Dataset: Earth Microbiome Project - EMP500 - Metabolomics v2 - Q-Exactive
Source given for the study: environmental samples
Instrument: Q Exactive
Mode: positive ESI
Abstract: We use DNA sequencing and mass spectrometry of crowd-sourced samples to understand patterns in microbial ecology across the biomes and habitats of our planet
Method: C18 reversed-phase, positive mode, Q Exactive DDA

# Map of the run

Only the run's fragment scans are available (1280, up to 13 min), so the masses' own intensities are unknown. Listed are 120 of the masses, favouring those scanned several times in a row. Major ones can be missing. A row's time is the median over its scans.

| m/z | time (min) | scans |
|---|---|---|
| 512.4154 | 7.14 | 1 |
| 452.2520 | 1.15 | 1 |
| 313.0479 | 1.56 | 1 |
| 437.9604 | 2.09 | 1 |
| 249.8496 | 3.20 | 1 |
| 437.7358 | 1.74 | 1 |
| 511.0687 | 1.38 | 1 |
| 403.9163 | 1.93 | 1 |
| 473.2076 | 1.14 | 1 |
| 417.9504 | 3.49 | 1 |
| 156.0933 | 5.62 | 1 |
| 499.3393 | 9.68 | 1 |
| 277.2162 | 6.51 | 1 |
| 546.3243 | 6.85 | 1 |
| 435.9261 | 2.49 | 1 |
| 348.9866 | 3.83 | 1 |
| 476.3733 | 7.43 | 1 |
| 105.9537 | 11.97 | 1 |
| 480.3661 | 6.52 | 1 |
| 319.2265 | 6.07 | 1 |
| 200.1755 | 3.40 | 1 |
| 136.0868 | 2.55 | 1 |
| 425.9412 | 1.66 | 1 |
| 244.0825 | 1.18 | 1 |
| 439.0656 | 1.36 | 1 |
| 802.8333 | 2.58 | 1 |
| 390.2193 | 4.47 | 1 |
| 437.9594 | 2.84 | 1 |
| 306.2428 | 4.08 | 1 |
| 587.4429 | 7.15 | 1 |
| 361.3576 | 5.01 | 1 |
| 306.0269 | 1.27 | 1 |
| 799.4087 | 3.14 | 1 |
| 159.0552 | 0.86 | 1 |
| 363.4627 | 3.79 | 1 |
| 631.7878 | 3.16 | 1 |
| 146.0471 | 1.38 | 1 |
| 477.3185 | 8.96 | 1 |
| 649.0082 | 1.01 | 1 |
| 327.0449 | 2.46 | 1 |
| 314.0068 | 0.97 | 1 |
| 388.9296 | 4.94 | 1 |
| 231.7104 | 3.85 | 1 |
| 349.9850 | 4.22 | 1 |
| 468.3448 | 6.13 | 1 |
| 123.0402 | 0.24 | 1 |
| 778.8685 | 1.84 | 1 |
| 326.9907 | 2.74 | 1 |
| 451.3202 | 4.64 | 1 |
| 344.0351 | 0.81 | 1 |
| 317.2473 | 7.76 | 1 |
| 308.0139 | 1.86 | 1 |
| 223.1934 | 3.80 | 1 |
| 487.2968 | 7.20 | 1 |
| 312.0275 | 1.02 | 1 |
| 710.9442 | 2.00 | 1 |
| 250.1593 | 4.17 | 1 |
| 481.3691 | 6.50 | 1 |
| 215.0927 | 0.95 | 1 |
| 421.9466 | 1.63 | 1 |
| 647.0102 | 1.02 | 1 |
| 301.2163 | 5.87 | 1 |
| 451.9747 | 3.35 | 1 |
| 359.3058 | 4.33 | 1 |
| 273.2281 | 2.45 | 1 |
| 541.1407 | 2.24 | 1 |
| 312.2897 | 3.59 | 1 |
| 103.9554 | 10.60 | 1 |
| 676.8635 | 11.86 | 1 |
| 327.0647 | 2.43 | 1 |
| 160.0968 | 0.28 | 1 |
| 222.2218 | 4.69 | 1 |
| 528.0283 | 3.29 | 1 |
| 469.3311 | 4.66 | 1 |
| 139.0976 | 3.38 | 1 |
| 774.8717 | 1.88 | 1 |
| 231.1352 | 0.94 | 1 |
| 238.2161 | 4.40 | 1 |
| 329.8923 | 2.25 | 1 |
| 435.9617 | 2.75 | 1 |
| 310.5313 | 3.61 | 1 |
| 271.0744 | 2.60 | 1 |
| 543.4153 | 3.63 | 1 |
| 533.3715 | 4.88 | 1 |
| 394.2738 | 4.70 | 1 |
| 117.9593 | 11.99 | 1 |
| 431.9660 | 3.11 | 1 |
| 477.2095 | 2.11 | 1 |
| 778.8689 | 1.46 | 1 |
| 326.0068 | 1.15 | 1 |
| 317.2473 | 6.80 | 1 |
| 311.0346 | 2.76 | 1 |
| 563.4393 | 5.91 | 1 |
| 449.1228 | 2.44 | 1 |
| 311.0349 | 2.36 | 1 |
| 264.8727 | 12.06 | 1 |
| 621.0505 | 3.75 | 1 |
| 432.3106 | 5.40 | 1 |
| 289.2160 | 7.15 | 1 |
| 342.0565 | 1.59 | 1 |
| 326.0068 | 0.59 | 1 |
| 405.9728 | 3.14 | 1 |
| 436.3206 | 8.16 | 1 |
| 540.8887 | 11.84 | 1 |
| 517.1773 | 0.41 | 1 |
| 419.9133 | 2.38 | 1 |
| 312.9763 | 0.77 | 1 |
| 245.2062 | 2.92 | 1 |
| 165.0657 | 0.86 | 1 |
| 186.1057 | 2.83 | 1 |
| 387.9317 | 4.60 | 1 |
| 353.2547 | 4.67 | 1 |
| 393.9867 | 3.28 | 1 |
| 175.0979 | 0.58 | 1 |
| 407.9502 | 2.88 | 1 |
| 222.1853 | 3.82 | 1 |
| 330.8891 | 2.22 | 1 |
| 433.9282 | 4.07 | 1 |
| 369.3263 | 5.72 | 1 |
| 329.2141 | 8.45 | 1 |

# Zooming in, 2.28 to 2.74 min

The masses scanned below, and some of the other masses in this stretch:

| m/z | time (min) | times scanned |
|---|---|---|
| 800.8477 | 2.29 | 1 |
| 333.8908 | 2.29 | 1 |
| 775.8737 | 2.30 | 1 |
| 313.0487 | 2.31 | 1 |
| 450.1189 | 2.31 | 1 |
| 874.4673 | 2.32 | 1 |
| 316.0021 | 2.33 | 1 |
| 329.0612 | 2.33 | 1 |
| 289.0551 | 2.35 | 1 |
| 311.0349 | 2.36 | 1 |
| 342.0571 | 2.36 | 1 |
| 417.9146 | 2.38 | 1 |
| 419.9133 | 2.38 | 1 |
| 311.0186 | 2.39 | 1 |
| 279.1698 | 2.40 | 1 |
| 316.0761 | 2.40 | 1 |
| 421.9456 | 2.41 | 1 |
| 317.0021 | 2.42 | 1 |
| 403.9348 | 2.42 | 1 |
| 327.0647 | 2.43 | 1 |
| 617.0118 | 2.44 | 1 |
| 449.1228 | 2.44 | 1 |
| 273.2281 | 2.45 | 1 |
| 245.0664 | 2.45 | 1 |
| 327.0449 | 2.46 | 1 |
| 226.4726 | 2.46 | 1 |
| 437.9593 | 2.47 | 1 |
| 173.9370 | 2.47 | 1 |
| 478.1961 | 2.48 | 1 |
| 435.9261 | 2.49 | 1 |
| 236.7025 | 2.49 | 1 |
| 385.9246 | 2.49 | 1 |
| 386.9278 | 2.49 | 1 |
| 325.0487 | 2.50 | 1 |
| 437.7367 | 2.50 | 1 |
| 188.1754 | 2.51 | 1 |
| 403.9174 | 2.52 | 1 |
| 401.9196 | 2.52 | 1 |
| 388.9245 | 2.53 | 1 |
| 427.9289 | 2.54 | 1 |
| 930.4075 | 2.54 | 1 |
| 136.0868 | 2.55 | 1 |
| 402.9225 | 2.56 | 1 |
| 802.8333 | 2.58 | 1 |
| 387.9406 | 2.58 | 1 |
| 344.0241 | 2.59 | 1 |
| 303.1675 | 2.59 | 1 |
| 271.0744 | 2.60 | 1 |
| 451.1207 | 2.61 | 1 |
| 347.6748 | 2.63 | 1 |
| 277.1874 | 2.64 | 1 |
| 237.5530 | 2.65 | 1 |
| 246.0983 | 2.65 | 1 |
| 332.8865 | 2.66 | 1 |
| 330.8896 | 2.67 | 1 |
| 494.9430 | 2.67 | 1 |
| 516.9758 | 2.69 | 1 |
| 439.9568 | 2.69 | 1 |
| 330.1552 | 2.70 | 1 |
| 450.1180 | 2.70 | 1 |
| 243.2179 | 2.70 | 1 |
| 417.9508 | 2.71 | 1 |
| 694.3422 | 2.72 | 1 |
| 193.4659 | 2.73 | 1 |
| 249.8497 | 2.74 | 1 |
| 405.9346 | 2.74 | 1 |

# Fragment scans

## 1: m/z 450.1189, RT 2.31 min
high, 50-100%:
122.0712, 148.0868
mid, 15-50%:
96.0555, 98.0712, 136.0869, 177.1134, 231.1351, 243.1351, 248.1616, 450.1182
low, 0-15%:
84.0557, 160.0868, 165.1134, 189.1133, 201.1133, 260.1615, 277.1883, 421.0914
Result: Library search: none. Ranked ion formulas (unconfirmed): C17H20N7O6S+, score 0.63. The first would be C17H19N7O6S as [M+H]+. If C17H20N7O6S+: peaks explained: 421.0914 C16H17N6O6S+, 243.1351 C12H15N6+, 231.1351 C11H15N6+, 201.1133 C11H13N4+, 189.1133 C10H13N4+, 177.1134 C9H13N4+, 165.1134 C8H13N4+, 160.0868 C9H10N3+, 148.0868 C8H10N3+, 136.0869 C7H10N3+, 122.0712 C6H8N3+, 98.0712 C4H8N3+, 96.0555 C4H6N3+, 84.0557 C3H6N3+.

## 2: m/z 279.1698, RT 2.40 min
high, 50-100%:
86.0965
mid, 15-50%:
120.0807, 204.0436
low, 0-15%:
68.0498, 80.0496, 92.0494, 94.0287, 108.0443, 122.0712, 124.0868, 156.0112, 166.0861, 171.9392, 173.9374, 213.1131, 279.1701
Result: C15H23N2O3+; most likely C15H22N2O3 as [M+H]+. No structure assigned. Estimated probability 0.97.
Peak formulas, by exact mass:
  279.1701: C15H23N2O3+ (precursor)
  166.0861: C9H12NO2+
  120.0807: C8H10N+
  108.0443: C6H6NO+
  94.0287: C5H4NO+
  86.0965: C5H12N+
Possible structures for C15H22N2O3 [M+H]+ (probability):
  0.16 H-Ile-Phe, CCC(C)C(N)C(=O)NC(Cc1ccccc1)C(=O)O
  0.12 H-Leu-Phe-OH, CC(C)CC(N)C(=O)NC(Cc1ccccc1)C(=O)O
  0.72 other

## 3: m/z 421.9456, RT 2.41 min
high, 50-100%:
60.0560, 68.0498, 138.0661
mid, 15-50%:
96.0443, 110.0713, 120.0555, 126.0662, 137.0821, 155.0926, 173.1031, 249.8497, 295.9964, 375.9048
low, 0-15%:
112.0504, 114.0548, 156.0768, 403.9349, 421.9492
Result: C11H14Br2N5O3+; most likely C11H13Br2N5O3 as [M+H]+. No structure assigned. Estimated probability 0.98.
Peak formulas, by exact mass:
  421.9492: C11H14Br2N5O3+ (precursor)
  403.9349: C11H12Br2N5O2+ (loss of H2O)
  249.8497: C5H2Br2NO+
  173.1031: C6H13N4O2+
  156.0768: C6H10N3O2+
  155.0926: C6H11N4O+
  138.0661: C6H8N3O+
  137.0821: C6H9N4+
  126.0662: C5H8N3O+
  120.0555: C6H6N3+
  114.0548: C5H8NO2+
  112.0504: C4H6N3O+
  110.0713: C5H8N3+
  96.0443: C5H6NO+
  68.0498: C4H6N+
Possible structures for C11H13Br2N5O3 [M+H]+ (probability):
  0.07 NC1=NC(O)(CCCNC(=O)c2cc(Br)c(Br)[nH]2)C(=O)N1
  0.04 N=C1NC(=O)C(CC(O)CNC(=O)c2cc(Br)c(Br)[nH]2)N1 (in silico)
  0.89 other

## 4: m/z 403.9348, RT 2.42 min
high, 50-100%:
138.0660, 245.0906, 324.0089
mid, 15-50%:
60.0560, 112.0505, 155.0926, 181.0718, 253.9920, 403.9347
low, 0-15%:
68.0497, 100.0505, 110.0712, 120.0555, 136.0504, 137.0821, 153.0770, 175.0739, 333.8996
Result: Appears at about the same time as scan 3, and together they fit one molecule, C11H13Br2N5O3, as [M+H]+ there and [M+H-H2O]+ here. So this ion is probably C11H12Br2N5O2+.
Peak formulas, by exact mass:
  403.9347: C11H12Br2N5O2+ (precursor)
  324.0089: C11H11BrN5O2+ (loss of HBr)
  253.9920: C9H9BrN3O+
  181.0718: C7H9N4O2+
  155.0926: C6H11N4O+
  153.0770: C6H9N4O+
  138.0660: C6H8N3O+
  137.0821: C6H9N4+
  136.0504: C6H6N3O+
  120.0555: C6H6N3+
  112.0505: C4H6N3O+
  110.0712: C5H8N3+
  100.0505: C3H6N3O+
  68.0497: C4H6N+
Possible structures for C11H11Br2N5O2 [M+H]+ (probability):
  0.18 NC1=NC(CC2CNC(=O)c3cc(Br)c(Br)n32)C(=O)N1
  0.11 Nc1nc(O)c(C2CCNC(=O)c3[nH]c(Br)c(Br)c32)[nH]1
  0.03 NC1=NC(C=CCNC(=O)c2cc(Br)c(Br)[nH]2)C(=O)N1
  0.68 other

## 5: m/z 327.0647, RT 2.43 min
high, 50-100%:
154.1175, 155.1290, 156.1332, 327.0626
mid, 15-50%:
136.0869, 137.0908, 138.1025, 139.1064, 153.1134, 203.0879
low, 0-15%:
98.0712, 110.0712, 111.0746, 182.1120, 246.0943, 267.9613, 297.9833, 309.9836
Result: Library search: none. No confident formula. By mass alone: 110.0712 C5H8N3+, 98.0712 C4H8N3+.

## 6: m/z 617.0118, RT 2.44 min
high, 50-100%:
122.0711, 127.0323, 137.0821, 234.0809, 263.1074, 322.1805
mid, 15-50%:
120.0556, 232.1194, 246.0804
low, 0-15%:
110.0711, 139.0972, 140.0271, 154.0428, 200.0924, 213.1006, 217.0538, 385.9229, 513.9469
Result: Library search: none. No confident formula. By mass alone: 139.0972 C6H11N4+, 137.0821 C6H9N4+, 122.0711 C6H8N3+, 120.0556 C6H6N3+, 110.0711 C5H8N3+.

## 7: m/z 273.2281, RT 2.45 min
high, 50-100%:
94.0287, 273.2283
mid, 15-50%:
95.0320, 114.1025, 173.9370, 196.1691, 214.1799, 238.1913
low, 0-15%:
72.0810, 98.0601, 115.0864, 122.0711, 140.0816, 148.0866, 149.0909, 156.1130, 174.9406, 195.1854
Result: C13H29N4O2+; most likely C13H28N4O2 as [M+H]+. No structure assigned. Estimated probability 0.97. Likely class: Fatty Acyls.
Peak formulas, by exact mass:
  273.2283: C13H29N4O2+ (precursor)
  238.1913: C13H24N3O+ (loss of H2O + NH3)
  214.1799: C12H24NO2+ (loss of CH5N3)
  196.1691: C12H22NO+ (loss of CH7N3O)
  195.1854: C12H23N2+ (loss of CH6N2O2)
  156.1130: C7H14N3O+
  148.0866: C8H10N3+
  140.0816: C6H10N3O+
  122.0711: C6H8N3+
  115.0864: C5H11N2O+
  114.1025: C5H12N3+
  98.0601: C5H8NO+
  94.0287: C5H4NO+
  72.0810: C4H10N+
Possible structures for C13H28N4O2 [M+H]+ (probability):
  0.18 CCCCCC(O)CC(=O)NCCCCNC(=N)N (in silico)
  0.82 other

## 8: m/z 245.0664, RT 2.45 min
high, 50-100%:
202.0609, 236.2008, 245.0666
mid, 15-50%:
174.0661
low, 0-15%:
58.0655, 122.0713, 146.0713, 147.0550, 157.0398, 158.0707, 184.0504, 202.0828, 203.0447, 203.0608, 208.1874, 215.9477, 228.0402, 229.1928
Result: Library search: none. No confident formula. Neutral losses: HNCO to 202.0609. By mass alone: 146.0713 C8H8N3+.

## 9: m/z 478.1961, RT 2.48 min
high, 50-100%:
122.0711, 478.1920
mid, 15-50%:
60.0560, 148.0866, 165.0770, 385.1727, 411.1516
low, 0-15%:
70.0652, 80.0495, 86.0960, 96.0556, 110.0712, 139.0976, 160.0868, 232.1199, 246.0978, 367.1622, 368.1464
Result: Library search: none. No confident formula. By mass alone: 160.0868 C9H10N3+, 148.0866 C8H10N3+, 139.0976 C6H11N4+, 122.0711 C6H8N3+, 110.0712 C5H8N3+, 96.0556 C4H6N3+, 80.0495 C5H6N+.

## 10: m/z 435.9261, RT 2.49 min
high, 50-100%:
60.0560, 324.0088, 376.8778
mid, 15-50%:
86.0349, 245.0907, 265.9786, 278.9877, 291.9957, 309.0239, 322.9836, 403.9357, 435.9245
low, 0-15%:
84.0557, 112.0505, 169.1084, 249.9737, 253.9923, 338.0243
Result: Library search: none. No confident formula. By mass alone: 169.1084 C7H13N4O+, 112.0505 C4H6N3O+, 84.0557 C3H6N3+.

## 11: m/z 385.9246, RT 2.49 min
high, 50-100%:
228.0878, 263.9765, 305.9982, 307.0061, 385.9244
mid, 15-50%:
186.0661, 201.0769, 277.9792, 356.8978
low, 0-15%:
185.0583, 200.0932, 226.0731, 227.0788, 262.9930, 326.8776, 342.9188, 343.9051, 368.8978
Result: C11H10Br2N5O+; most likely C11H9Br2N5O as [M+H]+. No structure assigned. Estimated probability 0.99. Likely class: Pyrroloazepines.
Peak formulas, by exact mass:
  385.9244: C11H10Br2N5O+ (precursor)
  368.8978: C11H7Br2N4O+ (loss of NH3)
  356.8978: C10H7Br2N4O+ (loss of CH3N)
  307.0061: C11H10BrN5O+•
  305.9982: C11H9BrN5O+ (loss of HBr)
  277.9792: C10H7BrN4O+•
  263.9765: C10H7BrN3O+
  201.0769: C10H9N4O+
  200.0932: C10H10N5+
  186.0661: C10H8N3O+
Possible structures for C11H9Br2N5O [M+H]+ (probability):
  0.17 Stevensine, Nc1nc(C2=CCNC(=O)c3[nH]c(Br)c(Br)c32)c[nH]1
  0.07 N=c1[nH]cc(C2=CCNC(=O)c3[nH]cc(Br)c32)n1Br
  0.76 other

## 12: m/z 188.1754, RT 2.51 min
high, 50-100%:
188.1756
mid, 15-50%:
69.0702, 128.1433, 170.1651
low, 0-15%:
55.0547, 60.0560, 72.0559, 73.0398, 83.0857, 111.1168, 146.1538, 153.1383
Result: C9H22N3O+; most likely C9H21N3O as [M+H]+. No structure assigned. Estimated probability 0.99.
Peak formulas, by exact mass:
  188.1756: C9H22N3O+ (precursor)
  170.1651: C9H20N3+ (loss of H2O)
  153.1383: C9H17N2+ (loss of H2O + NH3)
  146.1538: C8H20NO+ (loss of CH2N2)
  128.1433: C8H18N+ (loss of CH4N2O)
  111.1168: C8H15+ (loss of CH7N3O)
  73.0398: C2H5N2O+
  69.0702: C5H9+
  55.0547: C4H7+

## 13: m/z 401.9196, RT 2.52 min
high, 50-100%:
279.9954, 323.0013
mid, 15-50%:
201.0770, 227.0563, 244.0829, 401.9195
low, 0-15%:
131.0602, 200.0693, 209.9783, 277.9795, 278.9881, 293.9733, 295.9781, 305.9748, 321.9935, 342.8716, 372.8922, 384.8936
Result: C11H10Br2N5O2+; most likely C11H9Br2N5O2 as [M+H]+. No structure assigned. Estimated probability 0.99.
Peak formulas, by exact mass:
  401.9195: C11H10Br2N5O2+ (precursor)
  384.8936: C11H7Br2N4O2+ (loss of NH3)
  342.8716: C10H5Br2N2O2+ (loss of CH5N3)
  323.0013: C11H10BrN5O2+•
  279.9954: C10H9BrN4O+•
  278.9881: C10H8BrN4O+
  201.0770: C10H9N4O+
Possible structures for C11H9Br2N5O2 [M+H]+ (probability):
  0.46 Nc1nc(O)c(C2=CCNC(=O)c3[nH]c(Br)c(Br)c32)[nH]1
  0.54 other

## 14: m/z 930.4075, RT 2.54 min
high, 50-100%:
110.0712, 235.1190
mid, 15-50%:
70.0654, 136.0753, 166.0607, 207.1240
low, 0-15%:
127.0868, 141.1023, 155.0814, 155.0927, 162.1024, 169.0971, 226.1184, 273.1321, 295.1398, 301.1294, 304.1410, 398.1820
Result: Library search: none. No confident formula. By mass alone: 169.0971 C8H13N2O2+, 162.1024 C9H12N3+, 155.0927 C6H11N4O+, 155.0814 C7H11N2O2+, 141.1023 C7H13N2O+, 136.0753 C8H10NO+, 127.0868 C6H11N2O+, 110.0712 C5H8N3+, 70.0654 C4H8N+. Often a marker: 136.0753 (tyrosine immonium), 110.0712 (histidine immonium), 70.0654 (proline immonium); isomers are possible.

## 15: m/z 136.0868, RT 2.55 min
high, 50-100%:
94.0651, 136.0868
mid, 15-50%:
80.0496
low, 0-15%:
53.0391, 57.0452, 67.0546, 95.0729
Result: Composition C7H10N3+; not identified further. Estimated probability 0.99.
Peak formulas, by exact mass:
  136.0868: C7H10N3+ (precursor)
  94.0651: C6H8N+ (loss of CH2N2)
  80.0496: C5H6N+ (loss of C2H4N2)

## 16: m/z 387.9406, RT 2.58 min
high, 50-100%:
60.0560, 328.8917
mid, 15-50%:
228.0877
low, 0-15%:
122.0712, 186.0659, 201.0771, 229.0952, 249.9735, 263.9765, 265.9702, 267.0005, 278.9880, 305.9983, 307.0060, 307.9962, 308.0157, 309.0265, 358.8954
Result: C11H12Br2N5O+; most likely C11H11Br2N5O as [M+H]+. No structure assigned. Estimated probability 0.94.
Peak formulas, by exact mass:
  328.8917: C10H7Br2N2O+ (loss of CH5N3)
  263.9765: C10H7BrN3O+
  201.0771: C10H9N4O+
  186.0659: C10H8N3O+
Possible structures for C11H11Br2N5O [M+H]+ (probability):
  0.16 cylindradine A, NC1=NC2c3[nH]c(Br)c(Br)c3C(=O)N3CCCC23N1
  0.13 Dibromoisophakellin, N=C1NC2c3c([nH]c(Br)c3Br)C(=O)N3CCCC23N1
  0.06 Dibromophakellin - CASMI2016 Category 1 - Challenge 6, NC1=NC2n3c(cc(Br)c3Br)C(=O)N3CCCC23N1
  0.65 other

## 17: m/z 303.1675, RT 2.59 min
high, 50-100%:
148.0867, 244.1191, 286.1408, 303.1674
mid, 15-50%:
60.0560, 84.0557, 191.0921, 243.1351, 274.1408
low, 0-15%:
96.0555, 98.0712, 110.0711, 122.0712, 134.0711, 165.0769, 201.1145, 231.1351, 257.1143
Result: C13H19N8O+; most likely C13H18N8O as [M+H]+. No structure assigned. Estimated probability 0.81.
Peak formulas, by exact mass:
  303.1674: C13H19N8O+ (precursor)
  286.1408: C13H16N7O+ (loss of NH3)
  274.1408: C12H16N7O+ (loss of CH3N)
  257.1143: C12H13N6O+ (loss of CH6N2)
  244.1191: C12H14N5O+ (loss of CH5N3)
  243.1351: C12H15N6+ (loss of CH4N2O)
  231.1351: C11H15N6+ (loss of C2H4N2O)
  191.0921: C9H11N4O+
  165.0769: C7H9N4O+
  148.0867: C8H10N3+
  134.0711: C7H8N3+
  122.0712: C6H8N3+
  110.0711: C5H8N3+
  98.0712: C4H8N3+
  96.0555: C4H6N3+
  84.0557: C3H6N3+

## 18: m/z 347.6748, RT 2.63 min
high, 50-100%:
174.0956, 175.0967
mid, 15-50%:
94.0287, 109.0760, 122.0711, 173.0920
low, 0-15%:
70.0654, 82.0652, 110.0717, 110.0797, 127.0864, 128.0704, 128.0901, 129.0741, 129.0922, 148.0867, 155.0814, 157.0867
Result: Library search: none. No confident formula. By mass alone: 127.0864 C6H11N2O+, 122.0711 C6H8N3+, 109.0760 C6H9N2+, 94.0287 C5H4NO+, 82.0652 C5H8N+, 70.0654 C4H8N+.

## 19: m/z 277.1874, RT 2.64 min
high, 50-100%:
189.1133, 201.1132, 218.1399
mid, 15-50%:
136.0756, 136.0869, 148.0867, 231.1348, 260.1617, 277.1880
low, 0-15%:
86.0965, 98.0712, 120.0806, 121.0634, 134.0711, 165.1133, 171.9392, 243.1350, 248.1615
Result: C12H21N8+; most likely C12H20N8 as [M+H]+. No structure assigned. Estimated probability 0.95.
Peak formulas, by exact mass:
  277.1880: C12H21N8+ (precursor)
  260.1617: C12H18N7+ (loss of NH3)
  248.1615: C11H18N7+ (loss of CH3N)
  231.1348: C11H15N6+ (loss of CH6N2)
  218.1399: C11H16N5+ (loss of CH5N3)
  189.1133: C10H13N4+ (loss of C2H8N4)
  165.1133: C8H13N4+
  148.0867: C8H10N3+
  136.0869: C7H10N3+
  134.0711: C7H8N3+
  121.0634: C6H7N3+•
  98.0712: C4H8N3+
  86.0965: C5H12N+

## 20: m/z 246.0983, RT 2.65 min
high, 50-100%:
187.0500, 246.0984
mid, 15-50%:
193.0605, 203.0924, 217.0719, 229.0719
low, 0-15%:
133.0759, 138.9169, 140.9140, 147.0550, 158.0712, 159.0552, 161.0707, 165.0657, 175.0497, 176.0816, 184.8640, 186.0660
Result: Composition C11H12N5O2+; not identified further. Estimated probability 1.00.
Peak formulas, by exact mass:
  246.0984: C11H12N5O2+ (precursor)
  229.0719: C11H9N4O2+ (loss of NH3)
  217.0719: C10H9N4O2+ (loss of CH3N)
  203.0924: C10H11N4O+ (loss of HNCO)
  187.0500: C10H7N2O2+ (loss of CH5N3)
  186.0660: C10H8N3O+ (loss of CH4N2O)
  176.0816: C9H10N3O+ (loss of C2H2N2O)
  175.0497: C9H7N2O2+ (loss of C2H5N3)
  165.0657: C8H9N2O2+ (loss of C3H3N3)
  161.0707: C9H9N2O+ (loss of C2H3N3O)
  159.0552: C9H7N2O+ (loss of C2H5N3O)
  158.0712: C9H8N3+ (loss of C2H4N2O2)
  147.0550: C8H7N2O+ (loss of C3H5N3O)
  133.0759: C8H9N2+

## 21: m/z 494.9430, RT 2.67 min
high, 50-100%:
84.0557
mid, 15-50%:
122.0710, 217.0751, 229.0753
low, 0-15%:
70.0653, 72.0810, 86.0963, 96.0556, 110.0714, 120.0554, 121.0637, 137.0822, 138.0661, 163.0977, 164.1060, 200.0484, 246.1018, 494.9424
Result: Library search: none. No confident formula. By mass alone: 163.0977 C8H11N4+, 138.0661 C6H8N3O+, 137.0822 C6H9N4+, 122.0710 C6H8N3+, 120.0554 C6H6N3+, 110.0714 C5H8N3+, 96.0556 C4H6N3+, 86.0963 C5H12N+, 84.0557 C3H6N3+, 72.0810 C4H10N+, 70.0653 C4H8N+.

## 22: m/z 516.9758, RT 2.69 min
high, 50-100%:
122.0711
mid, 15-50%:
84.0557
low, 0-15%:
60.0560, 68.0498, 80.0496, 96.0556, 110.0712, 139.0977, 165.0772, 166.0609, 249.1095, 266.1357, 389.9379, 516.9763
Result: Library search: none. No confident formula. By mass alone: 139.0977 C6H11N4+, 122.0711 C6H8N3+, 110.0712 C5H8N3+, 84.0557 C3H6N3+, 80.0496 C5H6N+.

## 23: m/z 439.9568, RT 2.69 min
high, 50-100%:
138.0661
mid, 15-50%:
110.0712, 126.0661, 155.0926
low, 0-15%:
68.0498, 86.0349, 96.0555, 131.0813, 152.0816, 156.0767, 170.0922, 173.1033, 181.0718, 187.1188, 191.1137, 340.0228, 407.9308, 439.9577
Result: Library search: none. No confident formula. By mass alone: 155.0926 C6H11N4O+, 152.0816 C7H10N3O+, 138.0661 C6H8N3O+, 126.0661 C5H8N3O+, 110.0712 C5H8N3+, 68.0498 C4H6N+. Often a marker: 110.0712 (histidine immonium); isomers are possible.

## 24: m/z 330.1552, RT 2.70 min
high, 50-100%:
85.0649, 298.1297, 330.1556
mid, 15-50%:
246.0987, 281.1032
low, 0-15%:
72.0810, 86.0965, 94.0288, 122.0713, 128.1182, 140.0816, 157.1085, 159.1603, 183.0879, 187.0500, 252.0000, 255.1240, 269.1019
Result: C16H20N5O3+; most likely C16H19N5O3 as [M+H]+. No structure assigned. Estimated probability 0.88.
Peak formulas, by exact mass:
  330.1556: C16H20N5O3+ (precursor)
  298.1297: C15H16N5O2+ (loss of CH4O)
  281.1032: C15H13N4O2+
  255.1240: C14H15N4O+ (loss of C2H5NO2)
  246.0987: C11H12N5O2+ (loss of C5H8O)
  187.0500: C10H7N2O2+
  183.0879: C7H11N4O2+
  157.1085: C6H13N4O+
  140.0816: C6H10N3O+
  128.1182: C6H14N3+
  122.0713: C6H8N3+
  94.0288: C5H4NO+
  86.0965: C5H12N+
  85.0649: C5H9O+
  72.0810: C4H10N+

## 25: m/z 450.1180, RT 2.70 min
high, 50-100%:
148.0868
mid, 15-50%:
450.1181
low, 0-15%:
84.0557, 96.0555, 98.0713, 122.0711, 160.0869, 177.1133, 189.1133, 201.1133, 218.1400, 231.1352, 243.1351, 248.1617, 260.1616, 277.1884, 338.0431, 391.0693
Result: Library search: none. Ranked ion formulas (unconfirmed): C17H20N7O6S+, score 0.19. By mass alone: 160.0869 C9H10N3+, 148.0868 C8H10N3+, 122.0711 C6H8N3+, 98.0713 C4H8N3+, 96.0555 C4H6N3+, 84.0557 C3H6N3+.

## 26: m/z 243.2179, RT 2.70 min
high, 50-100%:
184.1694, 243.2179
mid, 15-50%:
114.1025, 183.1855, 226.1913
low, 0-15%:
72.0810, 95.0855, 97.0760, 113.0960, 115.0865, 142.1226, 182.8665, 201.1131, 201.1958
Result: C12H27N4O+; most likely C12H26N4O as [M+H]+. No structure assigned. Estimated probability 0.99.
Peak formulas, by exact mass:
  243.2179: C12H27N4O+ (precursor)
  226.1913: C12H24N3O+ (loss of NH3)
  201.1958: C11H25N2O+ (loss of CH2N2)
  184.1694: C11H22NO+ (loss of CH5N3)
  183.1855: C11H23N2+ (loss of CH4N2O)
  142.1226: C8H16NO+
  115.0865: C5H11N2O+
  114.1025: C5H12N3+
  95.0855: C7H11+
  72.0810: C4H10N+

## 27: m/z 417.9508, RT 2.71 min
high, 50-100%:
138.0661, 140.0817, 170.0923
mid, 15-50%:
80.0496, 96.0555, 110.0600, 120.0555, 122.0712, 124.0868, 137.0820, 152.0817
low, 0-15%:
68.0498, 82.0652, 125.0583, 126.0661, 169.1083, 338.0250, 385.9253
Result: C12H14Br2N5O2+; most likely C12H13Br2N5O2 as [M+H]+. No structure assigned. Estimated probability 0.72.
Peak formulas, by exact mass:
  170.0923: C7H12N3O2+
  152.0817: C7H10N3O+
  140.0817: C6H10N3O+
  138.0661: C6H8N3O+
  137.0820: C6H9N4+
  126.0661: C5H8N3O+
  124.0868: C6H10N3+
  122.0712: C6H8N3+
  120.0555: C6H6N3+
  110.0600: C6H8NO+
  96.0555: C4H6N3+
  82.0652: C5H8N+
  80.0496: C5H6N+
  68.0498: C4H6N+
Possible structures for C12H13Br2N5O2 [M+H]+ (probability):
  0.28 CN1C(=O)C(=CCCNC(=O)c2cc(Br)c(Br)[nH]2)N=C1N
  0.72 other

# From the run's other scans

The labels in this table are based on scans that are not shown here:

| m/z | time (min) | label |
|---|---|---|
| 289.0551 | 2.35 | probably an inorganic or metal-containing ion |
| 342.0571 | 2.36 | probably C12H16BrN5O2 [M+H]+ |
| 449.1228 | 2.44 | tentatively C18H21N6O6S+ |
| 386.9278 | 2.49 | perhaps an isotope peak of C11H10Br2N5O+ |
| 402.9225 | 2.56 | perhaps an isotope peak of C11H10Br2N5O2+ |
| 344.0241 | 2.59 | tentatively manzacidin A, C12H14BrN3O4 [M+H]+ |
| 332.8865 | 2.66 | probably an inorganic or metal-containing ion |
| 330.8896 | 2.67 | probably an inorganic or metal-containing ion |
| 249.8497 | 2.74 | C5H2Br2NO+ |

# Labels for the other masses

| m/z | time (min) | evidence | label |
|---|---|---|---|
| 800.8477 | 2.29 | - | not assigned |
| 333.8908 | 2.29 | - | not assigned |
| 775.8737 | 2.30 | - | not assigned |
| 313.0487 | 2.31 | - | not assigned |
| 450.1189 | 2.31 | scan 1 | not assigned |
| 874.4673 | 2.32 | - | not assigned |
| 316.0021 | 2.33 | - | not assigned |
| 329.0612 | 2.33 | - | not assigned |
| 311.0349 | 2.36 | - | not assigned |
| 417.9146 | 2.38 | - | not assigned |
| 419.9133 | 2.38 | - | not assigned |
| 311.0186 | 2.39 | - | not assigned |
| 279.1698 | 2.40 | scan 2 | probably C15H22N2O3 [M+H]+ |
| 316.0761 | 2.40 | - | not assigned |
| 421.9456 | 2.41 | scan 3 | probably C11H13Br2N5O3 [M+H]+ |
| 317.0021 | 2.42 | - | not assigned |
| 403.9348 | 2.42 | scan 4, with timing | probably [M+H-H2O]+ of the molecule that gives 421.9456 (C11H13Br2N5O3) |
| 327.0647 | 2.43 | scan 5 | not assigned |
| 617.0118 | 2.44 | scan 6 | not assigned |
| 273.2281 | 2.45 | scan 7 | probably C13H28N4O2 [M+H]+ |
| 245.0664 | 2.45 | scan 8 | not assigned |
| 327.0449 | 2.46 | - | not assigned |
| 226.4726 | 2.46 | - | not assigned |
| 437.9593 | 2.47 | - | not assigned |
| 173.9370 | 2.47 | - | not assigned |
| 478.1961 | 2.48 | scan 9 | not assigned |
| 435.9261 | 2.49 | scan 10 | not assigned |
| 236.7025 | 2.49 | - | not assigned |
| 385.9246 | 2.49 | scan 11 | probably C11H9Br2N5O [M+H]+ |
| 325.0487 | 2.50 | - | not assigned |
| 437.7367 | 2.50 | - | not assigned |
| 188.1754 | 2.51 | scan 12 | probably C9H21N3O [M+H]+ |
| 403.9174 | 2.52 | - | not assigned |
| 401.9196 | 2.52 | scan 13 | probably C11H9Br2N5O2 [M+H]+ |
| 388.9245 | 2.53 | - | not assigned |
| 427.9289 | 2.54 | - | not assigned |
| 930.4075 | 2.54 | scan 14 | not assigned |
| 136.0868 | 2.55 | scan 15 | C7H10N3+ |
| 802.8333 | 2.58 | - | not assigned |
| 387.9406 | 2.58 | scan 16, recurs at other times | probably C11H11Br2N5O [M+H]+ (perhaps background, or a peak's tail) |
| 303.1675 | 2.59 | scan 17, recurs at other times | probably C13H18N8O [M+H]+ (perhaps background, or a peak's tail) |
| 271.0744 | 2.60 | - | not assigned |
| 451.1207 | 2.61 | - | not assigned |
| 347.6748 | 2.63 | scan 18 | not assigned |
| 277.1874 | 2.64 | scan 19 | probably C12H20N8 [M+H]+ |
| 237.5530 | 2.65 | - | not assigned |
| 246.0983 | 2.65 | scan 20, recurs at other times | C11H12N5O2+ (perhaps background, or a peak's tail) |
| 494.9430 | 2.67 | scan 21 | not assigned |
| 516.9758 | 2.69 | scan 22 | not assigned |
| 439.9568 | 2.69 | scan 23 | not assigned |
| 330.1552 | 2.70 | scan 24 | probably C16H19N5O3 [M+H]+ |
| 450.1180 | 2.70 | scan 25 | not assigned |
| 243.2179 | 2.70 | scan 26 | probably C12H26N4O [M+H]+ |
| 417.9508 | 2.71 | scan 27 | probably C12H13Br2N5O2 [M+H]+ |
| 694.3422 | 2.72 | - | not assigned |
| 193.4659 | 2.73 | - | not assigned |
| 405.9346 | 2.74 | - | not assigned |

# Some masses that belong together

- At 2.41 min, 2 masses probably come from one molecule, C11H13Br2N5O3: 421.9456 [M+H]+ and 403.9348 [M+H-H2O]+.